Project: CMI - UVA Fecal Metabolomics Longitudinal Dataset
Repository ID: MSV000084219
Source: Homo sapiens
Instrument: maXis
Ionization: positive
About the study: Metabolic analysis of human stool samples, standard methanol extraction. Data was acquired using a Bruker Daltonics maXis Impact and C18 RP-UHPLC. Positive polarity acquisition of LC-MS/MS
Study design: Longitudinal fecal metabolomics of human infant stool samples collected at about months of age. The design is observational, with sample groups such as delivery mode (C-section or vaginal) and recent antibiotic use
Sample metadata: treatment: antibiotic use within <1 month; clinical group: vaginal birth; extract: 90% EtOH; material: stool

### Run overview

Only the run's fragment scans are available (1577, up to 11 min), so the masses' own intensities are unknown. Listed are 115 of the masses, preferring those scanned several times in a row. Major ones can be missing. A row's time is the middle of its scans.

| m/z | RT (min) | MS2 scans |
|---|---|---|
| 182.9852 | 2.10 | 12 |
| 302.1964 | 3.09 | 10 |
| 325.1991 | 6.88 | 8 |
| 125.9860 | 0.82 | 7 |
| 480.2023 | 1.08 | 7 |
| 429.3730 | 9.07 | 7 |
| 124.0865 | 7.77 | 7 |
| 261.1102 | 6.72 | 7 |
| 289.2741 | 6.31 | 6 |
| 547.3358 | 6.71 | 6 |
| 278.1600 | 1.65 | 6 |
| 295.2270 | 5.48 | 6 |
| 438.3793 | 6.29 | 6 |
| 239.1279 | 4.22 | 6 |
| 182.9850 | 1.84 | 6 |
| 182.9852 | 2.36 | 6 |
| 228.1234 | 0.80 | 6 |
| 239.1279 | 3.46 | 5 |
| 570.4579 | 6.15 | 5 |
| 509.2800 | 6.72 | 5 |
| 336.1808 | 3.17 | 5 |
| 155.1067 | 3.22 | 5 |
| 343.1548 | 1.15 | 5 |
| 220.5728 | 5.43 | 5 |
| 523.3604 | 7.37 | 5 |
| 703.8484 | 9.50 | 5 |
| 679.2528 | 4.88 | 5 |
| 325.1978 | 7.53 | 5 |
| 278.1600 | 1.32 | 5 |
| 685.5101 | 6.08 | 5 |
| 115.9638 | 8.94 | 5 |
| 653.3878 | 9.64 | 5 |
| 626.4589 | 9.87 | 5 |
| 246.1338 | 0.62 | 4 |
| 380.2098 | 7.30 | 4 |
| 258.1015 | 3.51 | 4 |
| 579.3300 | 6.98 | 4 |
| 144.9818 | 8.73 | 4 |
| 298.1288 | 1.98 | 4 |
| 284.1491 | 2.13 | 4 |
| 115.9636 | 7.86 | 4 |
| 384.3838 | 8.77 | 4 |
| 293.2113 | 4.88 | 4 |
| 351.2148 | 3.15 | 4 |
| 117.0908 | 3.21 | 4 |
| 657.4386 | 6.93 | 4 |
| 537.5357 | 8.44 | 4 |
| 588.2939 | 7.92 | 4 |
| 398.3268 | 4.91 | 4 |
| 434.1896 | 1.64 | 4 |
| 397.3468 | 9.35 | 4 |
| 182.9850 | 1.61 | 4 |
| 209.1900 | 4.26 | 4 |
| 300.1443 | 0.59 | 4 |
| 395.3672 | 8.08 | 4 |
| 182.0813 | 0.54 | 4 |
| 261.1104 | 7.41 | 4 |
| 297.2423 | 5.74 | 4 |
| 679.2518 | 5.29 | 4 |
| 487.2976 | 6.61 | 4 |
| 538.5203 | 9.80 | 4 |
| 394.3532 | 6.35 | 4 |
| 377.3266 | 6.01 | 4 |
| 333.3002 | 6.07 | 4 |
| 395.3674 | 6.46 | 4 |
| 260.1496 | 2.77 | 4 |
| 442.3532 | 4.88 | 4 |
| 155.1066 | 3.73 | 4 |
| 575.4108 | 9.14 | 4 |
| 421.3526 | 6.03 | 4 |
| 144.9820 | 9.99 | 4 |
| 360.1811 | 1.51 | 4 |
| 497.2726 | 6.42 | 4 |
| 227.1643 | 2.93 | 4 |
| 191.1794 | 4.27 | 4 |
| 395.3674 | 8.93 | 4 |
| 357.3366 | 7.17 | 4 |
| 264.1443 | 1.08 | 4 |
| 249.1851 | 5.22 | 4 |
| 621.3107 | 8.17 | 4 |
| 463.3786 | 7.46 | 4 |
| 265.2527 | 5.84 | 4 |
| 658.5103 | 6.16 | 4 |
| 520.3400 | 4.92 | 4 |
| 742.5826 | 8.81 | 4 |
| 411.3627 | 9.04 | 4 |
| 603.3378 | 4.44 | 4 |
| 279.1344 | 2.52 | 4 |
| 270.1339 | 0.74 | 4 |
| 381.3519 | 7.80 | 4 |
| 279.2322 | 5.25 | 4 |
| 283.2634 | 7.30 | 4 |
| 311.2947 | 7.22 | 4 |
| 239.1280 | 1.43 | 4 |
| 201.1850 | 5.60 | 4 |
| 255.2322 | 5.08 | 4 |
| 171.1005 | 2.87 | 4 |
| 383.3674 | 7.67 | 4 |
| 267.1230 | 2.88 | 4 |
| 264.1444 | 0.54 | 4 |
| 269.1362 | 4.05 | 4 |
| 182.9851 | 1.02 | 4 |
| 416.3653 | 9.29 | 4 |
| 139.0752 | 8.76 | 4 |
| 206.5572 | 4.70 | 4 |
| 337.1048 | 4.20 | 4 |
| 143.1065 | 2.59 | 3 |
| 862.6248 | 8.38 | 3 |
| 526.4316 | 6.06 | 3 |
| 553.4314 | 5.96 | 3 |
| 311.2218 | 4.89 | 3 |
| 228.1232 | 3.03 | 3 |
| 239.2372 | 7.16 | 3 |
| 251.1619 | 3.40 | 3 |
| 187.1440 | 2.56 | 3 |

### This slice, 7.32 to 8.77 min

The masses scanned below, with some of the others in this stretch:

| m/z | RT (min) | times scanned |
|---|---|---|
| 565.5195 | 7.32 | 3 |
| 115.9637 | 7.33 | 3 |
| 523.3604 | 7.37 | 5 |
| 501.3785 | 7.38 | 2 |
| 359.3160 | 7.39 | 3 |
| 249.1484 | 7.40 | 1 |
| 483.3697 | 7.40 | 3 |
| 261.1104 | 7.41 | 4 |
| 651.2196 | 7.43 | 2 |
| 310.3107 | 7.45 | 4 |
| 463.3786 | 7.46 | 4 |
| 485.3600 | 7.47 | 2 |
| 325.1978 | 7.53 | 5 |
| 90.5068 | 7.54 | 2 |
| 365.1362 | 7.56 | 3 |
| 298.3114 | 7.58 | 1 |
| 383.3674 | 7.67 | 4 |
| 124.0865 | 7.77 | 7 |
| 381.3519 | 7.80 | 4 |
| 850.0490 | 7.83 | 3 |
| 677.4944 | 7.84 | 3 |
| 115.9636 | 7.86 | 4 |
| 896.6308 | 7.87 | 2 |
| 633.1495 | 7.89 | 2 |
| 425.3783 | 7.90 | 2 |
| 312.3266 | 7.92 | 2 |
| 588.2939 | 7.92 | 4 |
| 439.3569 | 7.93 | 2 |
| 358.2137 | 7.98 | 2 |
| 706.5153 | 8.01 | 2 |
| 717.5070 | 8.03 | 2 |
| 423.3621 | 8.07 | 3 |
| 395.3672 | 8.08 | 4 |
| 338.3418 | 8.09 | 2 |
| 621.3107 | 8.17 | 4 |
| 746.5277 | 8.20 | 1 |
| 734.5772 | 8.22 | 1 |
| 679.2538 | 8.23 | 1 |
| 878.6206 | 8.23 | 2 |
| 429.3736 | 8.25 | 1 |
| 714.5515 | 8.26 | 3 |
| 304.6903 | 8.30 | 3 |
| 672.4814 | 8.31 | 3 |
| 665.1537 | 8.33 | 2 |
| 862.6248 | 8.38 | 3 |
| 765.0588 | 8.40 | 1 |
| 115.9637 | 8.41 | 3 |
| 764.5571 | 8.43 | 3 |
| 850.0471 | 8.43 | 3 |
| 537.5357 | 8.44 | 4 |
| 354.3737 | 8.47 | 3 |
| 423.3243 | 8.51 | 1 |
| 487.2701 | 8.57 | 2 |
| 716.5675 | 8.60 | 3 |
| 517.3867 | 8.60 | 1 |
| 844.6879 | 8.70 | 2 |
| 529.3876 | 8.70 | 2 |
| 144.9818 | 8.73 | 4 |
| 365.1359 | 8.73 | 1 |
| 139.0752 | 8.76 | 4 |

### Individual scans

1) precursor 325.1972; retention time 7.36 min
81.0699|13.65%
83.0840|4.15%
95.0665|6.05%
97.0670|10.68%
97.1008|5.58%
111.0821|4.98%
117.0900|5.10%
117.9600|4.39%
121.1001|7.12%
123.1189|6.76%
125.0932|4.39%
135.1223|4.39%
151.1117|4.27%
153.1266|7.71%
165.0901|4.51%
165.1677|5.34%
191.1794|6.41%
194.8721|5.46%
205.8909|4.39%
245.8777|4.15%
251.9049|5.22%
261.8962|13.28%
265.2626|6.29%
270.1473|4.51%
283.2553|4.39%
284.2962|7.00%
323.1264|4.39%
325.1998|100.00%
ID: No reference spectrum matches. No formula scored well. Small ions: 97.1008 C7H13+, 81.0699 C6H9+.

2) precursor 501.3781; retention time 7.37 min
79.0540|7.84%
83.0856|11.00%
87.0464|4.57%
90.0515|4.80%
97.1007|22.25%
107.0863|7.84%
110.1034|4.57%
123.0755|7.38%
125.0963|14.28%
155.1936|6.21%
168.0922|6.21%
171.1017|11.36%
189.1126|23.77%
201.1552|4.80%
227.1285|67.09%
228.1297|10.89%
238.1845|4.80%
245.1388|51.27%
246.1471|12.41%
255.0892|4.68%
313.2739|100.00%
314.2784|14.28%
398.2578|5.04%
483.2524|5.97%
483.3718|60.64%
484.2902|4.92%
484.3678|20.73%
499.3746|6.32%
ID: Assigned ions: 313.2739 C19H37O3+, 245.1388 C12H21O5+, 189.1126 C9H17O4+, 171.1017 C9H15O3+, 125.0963 C8H13O+, 97.1007 C7H13+. Tentative composition C28H53O7+.

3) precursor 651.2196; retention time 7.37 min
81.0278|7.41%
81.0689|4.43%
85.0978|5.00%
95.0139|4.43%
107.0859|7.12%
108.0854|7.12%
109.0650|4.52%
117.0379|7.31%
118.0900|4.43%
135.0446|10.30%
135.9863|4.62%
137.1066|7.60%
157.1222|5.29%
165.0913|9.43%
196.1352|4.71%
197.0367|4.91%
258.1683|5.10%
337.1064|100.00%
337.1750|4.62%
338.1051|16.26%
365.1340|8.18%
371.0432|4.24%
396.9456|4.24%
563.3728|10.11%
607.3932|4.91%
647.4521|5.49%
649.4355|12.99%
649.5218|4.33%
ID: Fragment formulas: 337.1064 C20H17O5+, 165.0913 C10H13O2+, 135.0446 C8H7O2+. Tentative composition C36H36NaO10+. Confidence 0.58.

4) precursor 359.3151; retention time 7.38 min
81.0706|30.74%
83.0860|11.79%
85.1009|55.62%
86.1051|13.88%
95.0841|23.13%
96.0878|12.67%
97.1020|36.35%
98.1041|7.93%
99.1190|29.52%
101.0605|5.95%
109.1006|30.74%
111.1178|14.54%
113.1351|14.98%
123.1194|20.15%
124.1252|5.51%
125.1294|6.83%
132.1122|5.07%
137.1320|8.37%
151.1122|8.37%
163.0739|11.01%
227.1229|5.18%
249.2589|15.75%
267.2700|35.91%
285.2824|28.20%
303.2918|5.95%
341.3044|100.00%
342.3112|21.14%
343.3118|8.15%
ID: Tentatively the lipid MG 18:0 (C21H42O4, [M+H]+). Confidence 0.56.

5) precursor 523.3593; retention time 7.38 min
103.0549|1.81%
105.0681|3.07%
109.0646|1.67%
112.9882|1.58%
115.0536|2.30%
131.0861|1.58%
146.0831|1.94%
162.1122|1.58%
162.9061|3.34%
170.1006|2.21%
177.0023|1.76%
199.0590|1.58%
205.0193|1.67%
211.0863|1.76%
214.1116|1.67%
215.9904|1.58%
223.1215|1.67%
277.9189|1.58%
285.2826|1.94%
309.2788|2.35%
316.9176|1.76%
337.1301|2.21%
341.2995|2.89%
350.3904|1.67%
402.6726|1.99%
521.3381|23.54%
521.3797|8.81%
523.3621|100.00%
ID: Tentative composition C28H52NaO7+. A better scan would help confirm this.

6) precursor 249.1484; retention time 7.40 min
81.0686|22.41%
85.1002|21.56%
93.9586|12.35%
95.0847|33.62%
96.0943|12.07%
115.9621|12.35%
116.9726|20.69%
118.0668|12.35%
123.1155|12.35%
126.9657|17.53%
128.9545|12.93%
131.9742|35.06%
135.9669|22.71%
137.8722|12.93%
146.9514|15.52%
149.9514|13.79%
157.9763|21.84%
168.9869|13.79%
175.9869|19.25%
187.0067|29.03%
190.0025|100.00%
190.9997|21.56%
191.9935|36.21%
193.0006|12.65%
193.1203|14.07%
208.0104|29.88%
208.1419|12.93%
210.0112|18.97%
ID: Fragment formulas: 95.0847 C7H11+, 85.1002 C6H13+. Tentative composition C15H21O3+. Some main peaks are unassigned, so the spectrum may be mixed.

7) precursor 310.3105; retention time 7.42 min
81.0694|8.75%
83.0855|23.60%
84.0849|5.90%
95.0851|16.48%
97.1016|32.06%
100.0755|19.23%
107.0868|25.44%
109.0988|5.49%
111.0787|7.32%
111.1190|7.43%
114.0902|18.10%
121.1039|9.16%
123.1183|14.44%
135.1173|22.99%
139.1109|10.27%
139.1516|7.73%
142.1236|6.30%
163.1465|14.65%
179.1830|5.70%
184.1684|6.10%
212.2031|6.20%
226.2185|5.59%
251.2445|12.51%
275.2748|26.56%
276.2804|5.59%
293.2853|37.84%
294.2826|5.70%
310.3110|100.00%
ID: Assigned product ions: 135.1173 C10H15+, 97.1016 C7H13+, 83.0855 C6H11+. The ion is C20H40NO+.

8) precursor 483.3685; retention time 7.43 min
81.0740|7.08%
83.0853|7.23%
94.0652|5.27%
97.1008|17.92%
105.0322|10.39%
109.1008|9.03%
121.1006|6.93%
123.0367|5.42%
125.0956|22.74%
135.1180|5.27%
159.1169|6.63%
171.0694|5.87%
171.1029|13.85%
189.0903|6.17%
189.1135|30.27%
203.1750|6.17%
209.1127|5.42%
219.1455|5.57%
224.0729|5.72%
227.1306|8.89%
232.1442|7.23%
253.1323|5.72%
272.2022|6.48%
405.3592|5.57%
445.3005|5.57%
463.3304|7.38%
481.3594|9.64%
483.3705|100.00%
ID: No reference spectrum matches. No formula scored well. Small ions: 125.0956 C8H13O+, 121.1006 C9H13+, 109.1008 C8H13+, 97.1008 C7H13+, 83.0853 C6H11+.

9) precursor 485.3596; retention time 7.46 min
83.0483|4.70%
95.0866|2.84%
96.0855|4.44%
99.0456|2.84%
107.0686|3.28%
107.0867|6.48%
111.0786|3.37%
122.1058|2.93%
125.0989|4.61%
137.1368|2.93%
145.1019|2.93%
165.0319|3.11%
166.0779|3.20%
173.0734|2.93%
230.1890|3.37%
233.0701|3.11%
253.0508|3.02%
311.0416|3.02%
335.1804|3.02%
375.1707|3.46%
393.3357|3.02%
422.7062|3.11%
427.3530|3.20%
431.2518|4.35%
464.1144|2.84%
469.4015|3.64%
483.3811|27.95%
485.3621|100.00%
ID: The ion is C29H50NaO4+. This ion alone may not settle the call.

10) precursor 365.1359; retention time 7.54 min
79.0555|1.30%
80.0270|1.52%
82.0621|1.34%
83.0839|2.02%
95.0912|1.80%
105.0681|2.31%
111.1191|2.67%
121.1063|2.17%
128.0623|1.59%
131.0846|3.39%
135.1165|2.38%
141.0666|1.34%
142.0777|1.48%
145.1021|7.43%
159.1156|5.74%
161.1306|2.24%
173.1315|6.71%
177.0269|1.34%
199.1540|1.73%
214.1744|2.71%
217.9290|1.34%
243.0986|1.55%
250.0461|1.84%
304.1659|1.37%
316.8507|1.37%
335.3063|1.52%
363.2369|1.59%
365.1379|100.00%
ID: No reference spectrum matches. No formula scored well. Small ions: 173.1315 C13H17+, 135.1165 C10H15+.

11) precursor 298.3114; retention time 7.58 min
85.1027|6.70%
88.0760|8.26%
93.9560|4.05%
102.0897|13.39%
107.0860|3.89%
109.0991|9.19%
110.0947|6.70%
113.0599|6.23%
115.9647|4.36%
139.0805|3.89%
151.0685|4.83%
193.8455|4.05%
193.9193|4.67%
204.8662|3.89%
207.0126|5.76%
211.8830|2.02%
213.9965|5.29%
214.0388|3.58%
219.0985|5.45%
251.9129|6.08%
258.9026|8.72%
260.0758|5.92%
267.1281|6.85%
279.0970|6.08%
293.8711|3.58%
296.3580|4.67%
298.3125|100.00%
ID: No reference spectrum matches. No formula scored well. Small ions: 88.0760 C4H10NO+.

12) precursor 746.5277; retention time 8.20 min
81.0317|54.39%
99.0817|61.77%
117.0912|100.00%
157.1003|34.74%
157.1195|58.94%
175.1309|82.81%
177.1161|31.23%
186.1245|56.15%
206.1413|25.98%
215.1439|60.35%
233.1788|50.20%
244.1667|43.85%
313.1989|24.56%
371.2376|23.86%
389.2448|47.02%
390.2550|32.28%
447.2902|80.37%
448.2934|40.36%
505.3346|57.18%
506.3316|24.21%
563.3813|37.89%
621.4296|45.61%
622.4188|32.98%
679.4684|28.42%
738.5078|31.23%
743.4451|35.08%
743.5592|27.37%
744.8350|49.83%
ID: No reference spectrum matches. No formula scored well. Small ions: 157.1003 C12H13+, 117.0912 C6H13O2+.

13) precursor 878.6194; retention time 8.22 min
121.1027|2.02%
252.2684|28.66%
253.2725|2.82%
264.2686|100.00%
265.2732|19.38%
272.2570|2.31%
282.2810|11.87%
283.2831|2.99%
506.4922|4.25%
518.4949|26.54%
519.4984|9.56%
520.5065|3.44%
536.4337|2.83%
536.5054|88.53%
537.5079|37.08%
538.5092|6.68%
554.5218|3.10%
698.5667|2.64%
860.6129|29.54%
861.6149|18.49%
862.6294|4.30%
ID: Assigned ions: 506.4922 C33H64NO2+, 264.2686 C18H34N+, 252.2684 C17H34N+. Tentatively the lipid Hex2Cer 34:1;O3 (C46H87NO14, [M+H]+).

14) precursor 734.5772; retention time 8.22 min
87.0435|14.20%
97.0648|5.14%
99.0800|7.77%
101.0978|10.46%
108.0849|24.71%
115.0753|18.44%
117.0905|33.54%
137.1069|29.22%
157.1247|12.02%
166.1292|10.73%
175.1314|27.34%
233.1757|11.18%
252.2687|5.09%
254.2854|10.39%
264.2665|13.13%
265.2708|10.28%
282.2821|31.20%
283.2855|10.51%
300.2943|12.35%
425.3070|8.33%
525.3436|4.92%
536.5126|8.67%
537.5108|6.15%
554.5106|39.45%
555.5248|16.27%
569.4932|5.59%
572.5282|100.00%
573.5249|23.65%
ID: Tentative composition C40H80NO10+. A better scan would help confirm this.

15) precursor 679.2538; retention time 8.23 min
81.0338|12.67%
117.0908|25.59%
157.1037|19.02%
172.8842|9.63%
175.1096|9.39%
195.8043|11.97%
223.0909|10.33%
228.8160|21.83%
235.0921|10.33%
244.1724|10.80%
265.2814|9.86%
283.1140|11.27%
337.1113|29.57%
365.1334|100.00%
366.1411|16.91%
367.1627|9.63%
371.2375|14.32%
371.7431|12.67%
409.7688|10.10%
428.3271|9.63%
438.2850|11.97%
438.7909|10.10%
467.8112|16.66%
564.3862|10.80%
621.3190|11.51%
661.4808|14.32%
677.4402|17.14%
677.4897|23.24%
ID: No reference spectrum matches. No formula scored well. Small ions: 117.0908 C6H13O2+, 81.0338 C5H5O+.

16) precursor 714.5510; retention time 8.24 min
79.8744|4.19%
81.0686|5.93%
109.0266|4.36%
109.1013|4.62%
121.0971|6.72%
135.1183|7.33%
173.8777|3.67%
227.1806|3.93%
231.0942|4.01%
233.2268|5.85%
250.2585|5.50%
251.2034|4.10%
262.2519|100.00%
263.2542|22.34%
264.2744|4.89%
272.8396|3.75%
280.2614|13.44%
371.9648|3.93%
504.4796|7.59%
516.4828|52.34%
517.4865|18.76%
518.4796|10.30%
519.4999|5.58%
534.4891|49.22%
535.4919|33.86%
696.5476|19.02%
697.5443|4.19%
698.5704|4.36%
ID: Tentatively the lipid HexCer 34:2;O3 (C40H75NO9, [M+H]+). A better scan would help confirm this. Confidence 0.69.

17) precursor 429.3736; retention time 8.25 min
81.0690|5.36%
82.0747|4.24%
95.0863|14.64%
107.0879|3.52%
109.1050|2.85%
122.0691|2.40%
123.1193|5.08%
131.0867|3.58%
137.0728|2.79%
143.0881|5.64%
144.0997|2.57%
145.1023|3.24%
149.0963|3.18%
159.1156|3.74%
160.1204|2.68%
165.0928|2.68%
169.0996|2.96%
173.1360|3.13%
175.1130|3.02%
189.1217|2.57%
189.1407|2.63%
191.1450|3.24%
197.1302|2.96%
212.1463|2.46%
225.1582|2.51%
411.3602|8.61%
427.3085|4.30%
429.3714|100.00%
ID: Assigned ions: 411.3602 C29H47O+, 159.1156 C12H15+, 149.0963 C10H13O+, 95.0863 C7H11+, 81.0690 C6H9+. Tentative composition C29H49O2+.

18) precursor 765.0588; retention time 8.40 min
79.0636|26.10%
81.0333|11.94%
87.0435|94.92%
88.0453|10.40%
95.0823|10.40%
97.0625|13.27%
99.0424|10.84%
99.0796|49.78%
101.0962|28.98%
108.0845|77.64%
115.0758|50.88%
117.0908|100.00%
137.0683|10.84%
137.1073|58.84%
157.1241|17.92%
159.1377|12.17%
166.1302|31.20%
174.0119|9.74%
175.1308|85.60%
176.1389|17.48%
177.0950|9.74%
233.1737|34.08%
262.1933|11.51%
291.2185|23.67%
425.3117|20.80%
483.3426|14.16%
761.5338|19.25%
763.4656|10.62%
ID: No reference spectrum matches. No formula scored well. Small ions: 137.1073 C8H13N2+, 117.0908 C6H13O2+, 115.0758 C6H11O2+, 101.0962 C6H13O+, 87.0435 C4H7O2+.

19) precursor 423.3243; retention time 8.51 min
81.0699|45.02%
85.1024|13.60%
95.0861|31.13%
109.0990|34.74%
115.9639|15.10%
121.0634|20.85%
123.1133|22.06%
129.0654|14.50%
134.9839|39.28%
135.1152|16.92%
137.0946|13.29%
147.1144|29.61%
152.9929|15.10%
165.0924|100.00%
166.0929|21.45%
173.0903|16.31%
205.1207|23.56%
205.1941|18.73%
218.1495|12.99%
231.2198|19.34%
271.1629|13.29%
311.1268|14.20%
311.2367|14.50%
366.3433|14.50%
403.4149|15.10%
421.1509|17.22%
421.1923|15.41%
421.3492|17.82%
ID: Tentative composition C29H43O2+. A better scan would help confirm this. Some main peaks are unassigned, so the spectrum may be mixed.

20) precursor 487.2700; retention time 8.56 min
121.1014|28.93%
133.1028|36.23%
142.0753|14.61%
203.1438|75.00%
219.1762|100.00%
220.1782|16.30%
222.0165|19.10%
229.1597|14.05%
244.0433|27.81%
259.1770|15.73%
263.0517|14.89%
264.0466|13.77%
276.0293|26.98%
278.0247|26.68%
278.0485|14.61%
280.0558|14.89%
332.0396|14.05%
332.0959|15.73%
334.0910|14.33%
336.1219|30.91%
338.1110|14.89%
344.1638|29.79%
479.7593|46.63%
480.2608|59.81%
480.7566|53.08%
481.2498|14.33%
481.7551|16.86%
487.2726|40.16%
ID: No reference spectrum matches. No formula scored well. Small ions: 121.1014 C9H13+.

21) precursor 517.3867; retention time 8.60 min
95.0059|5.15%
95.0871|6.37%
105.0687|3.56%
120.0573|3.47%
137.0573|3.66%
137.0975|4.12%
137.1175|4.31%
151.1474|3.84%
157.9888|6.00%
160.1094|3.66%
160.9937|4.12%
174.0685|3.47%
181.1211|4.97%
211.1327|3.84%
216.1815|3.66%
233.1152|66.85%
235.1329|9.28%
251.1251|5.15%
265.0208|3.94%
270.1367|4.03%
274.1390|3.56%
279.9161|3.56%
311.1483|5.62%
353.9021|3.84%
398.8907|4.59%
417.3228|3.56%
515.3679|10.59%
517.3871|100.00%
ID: Likely formula C30H54O5 ([M+Na]+, ion C30H54NaO5+). A better scan would help confirm this. Confidence 0.82.

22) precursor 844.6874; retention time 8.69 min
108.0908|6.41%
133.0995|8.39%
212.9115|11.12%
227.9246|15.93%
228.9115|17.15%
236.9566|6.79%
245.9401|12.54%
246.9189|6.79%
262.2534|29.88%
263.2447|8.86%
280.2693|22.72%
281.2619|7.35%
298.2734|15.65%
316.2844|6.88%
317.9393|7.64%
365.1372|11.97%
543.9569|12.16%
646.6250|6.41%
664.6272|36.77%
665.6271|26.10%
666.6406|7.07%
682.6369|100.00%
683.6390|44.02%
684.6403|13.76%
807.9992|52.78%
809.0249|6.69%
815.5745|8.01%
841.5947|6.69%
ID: Tentative composition C48H94NO10+. A better scan would help confirm this.

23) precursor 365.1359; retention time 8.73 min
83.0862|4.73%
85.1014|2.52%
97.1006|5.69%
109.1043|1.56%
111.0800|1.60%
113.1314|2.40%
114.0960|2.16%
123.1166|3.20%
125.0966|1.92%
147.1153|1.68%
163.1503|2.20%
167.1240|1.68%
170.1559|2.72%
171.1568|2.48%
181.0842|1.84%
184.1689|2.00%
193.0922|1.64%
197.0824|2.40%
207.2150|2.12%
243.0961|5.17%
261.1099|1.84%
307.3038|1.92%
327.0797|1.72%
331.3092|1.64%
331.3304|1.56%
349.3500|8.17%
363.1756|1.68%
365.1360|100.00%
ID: Assigned product ions: 97.1006 C7H13+, 83.0862 C6H11+. Tentative composition C20H22NaO5+.

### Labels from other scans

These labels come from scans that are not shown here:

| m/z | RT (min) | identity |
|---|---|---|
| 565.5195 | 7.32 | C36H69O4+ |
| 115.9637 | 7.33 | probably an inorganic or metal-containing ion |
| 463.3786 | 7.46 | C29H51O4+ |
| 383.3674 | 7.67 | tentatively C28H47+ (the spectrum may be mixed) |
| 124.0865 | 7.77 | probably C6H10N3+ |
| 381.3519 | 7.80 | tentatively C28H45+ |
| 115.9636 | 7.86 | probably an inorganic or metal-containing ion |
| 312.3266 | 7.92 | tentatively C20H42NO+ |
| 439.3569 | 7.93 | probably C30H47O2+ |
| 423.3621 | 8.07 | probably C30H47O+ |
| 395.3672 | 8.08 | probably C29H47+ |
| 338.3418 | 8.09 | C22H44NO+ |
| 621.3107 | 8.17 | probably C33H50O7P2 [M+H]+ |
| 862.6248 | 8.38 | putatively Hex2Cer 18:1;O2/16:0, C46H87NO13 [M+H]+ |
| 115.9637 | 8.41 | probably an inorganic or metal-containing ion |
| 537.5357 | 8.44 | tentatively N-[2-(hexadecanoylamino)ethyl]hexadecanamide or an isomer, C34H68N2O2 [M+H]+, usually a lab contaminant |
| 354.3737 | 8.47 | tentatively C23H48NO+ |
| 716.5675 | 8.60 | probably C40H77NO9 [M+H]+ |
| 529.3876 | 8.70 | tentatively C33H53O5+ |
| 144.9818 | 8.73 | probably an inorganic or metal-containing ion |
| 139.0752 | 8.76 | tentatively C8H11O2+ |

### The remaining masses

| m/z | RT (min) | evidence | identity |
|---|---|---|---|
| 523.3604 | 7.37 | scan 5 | tentatively C28H52NaO7+ |
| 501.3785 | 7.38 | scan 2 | tentatively C28H53O7+ |
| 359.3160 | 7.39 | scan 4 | tentatively MG 18:0, C21H42O4 [M+H]+ |
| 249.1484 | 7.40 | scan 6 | tentatively C15H21O3+ (the spectrum may be mixed) |
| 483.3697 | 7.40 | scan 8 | unknown |
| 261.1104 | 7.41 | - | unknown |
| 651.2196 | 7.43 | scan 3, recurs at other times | tentatively C36H36NaO10+ (perhaps background, or a peak's tail) |
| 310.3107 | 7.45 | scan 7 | probably C20H40NO+ |
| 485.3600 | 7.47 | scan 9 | probably C29H50NaO4+ |
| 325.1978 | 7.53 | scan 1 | unknown |
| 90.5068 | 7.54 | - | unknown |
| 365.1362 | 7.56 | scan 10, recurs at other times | unknown (perhaps background, or a peak's tail) |
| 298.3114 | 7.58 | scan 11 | unknown |
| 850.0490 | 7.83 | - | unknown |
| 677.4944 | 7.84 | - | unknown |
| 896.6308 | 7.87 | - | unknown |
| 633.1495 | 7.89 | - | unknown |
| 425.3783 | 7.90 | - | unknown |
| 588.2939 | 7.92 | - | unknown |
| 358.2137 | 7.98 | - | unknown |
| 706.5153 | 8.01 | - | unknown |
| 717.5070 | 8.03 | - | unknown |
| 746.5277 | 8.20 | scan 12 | unknown |
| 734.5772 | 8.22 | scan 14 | tentatively C40H80NO10+ |
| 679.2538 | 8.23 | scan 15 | unknown |
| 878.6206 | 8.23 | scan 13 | tentatively Hex2Cer 34:1;O3, C46H87NO14 [M+H]+ |
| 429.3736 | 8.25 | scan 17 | tentatively C29H49O2+ |
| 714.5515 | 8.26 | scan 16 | tentatively HexCer 34:2;O3, C40H75NO9 [M+H]+ |
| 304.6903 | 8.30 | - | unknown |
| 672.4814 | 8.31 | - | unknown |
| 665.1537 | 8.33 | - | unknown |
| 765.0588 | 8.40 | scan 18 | unknown |
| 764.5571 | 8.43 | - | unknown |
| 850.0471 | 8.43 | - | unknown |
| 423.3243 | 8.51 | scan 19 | tentatively C29H43O2+ (the spectrum may be mixed) |
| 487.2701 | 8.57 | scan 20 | unknown |
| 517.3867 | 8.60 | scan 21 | probably C30H54O5 [M+Na]+ |
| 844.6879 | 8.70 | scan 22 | tentatively C48H94NO10+ |
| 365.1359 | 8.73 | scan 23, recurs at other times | tentatively C20H22NaO5+ (perhaps background, or a peak's tail) |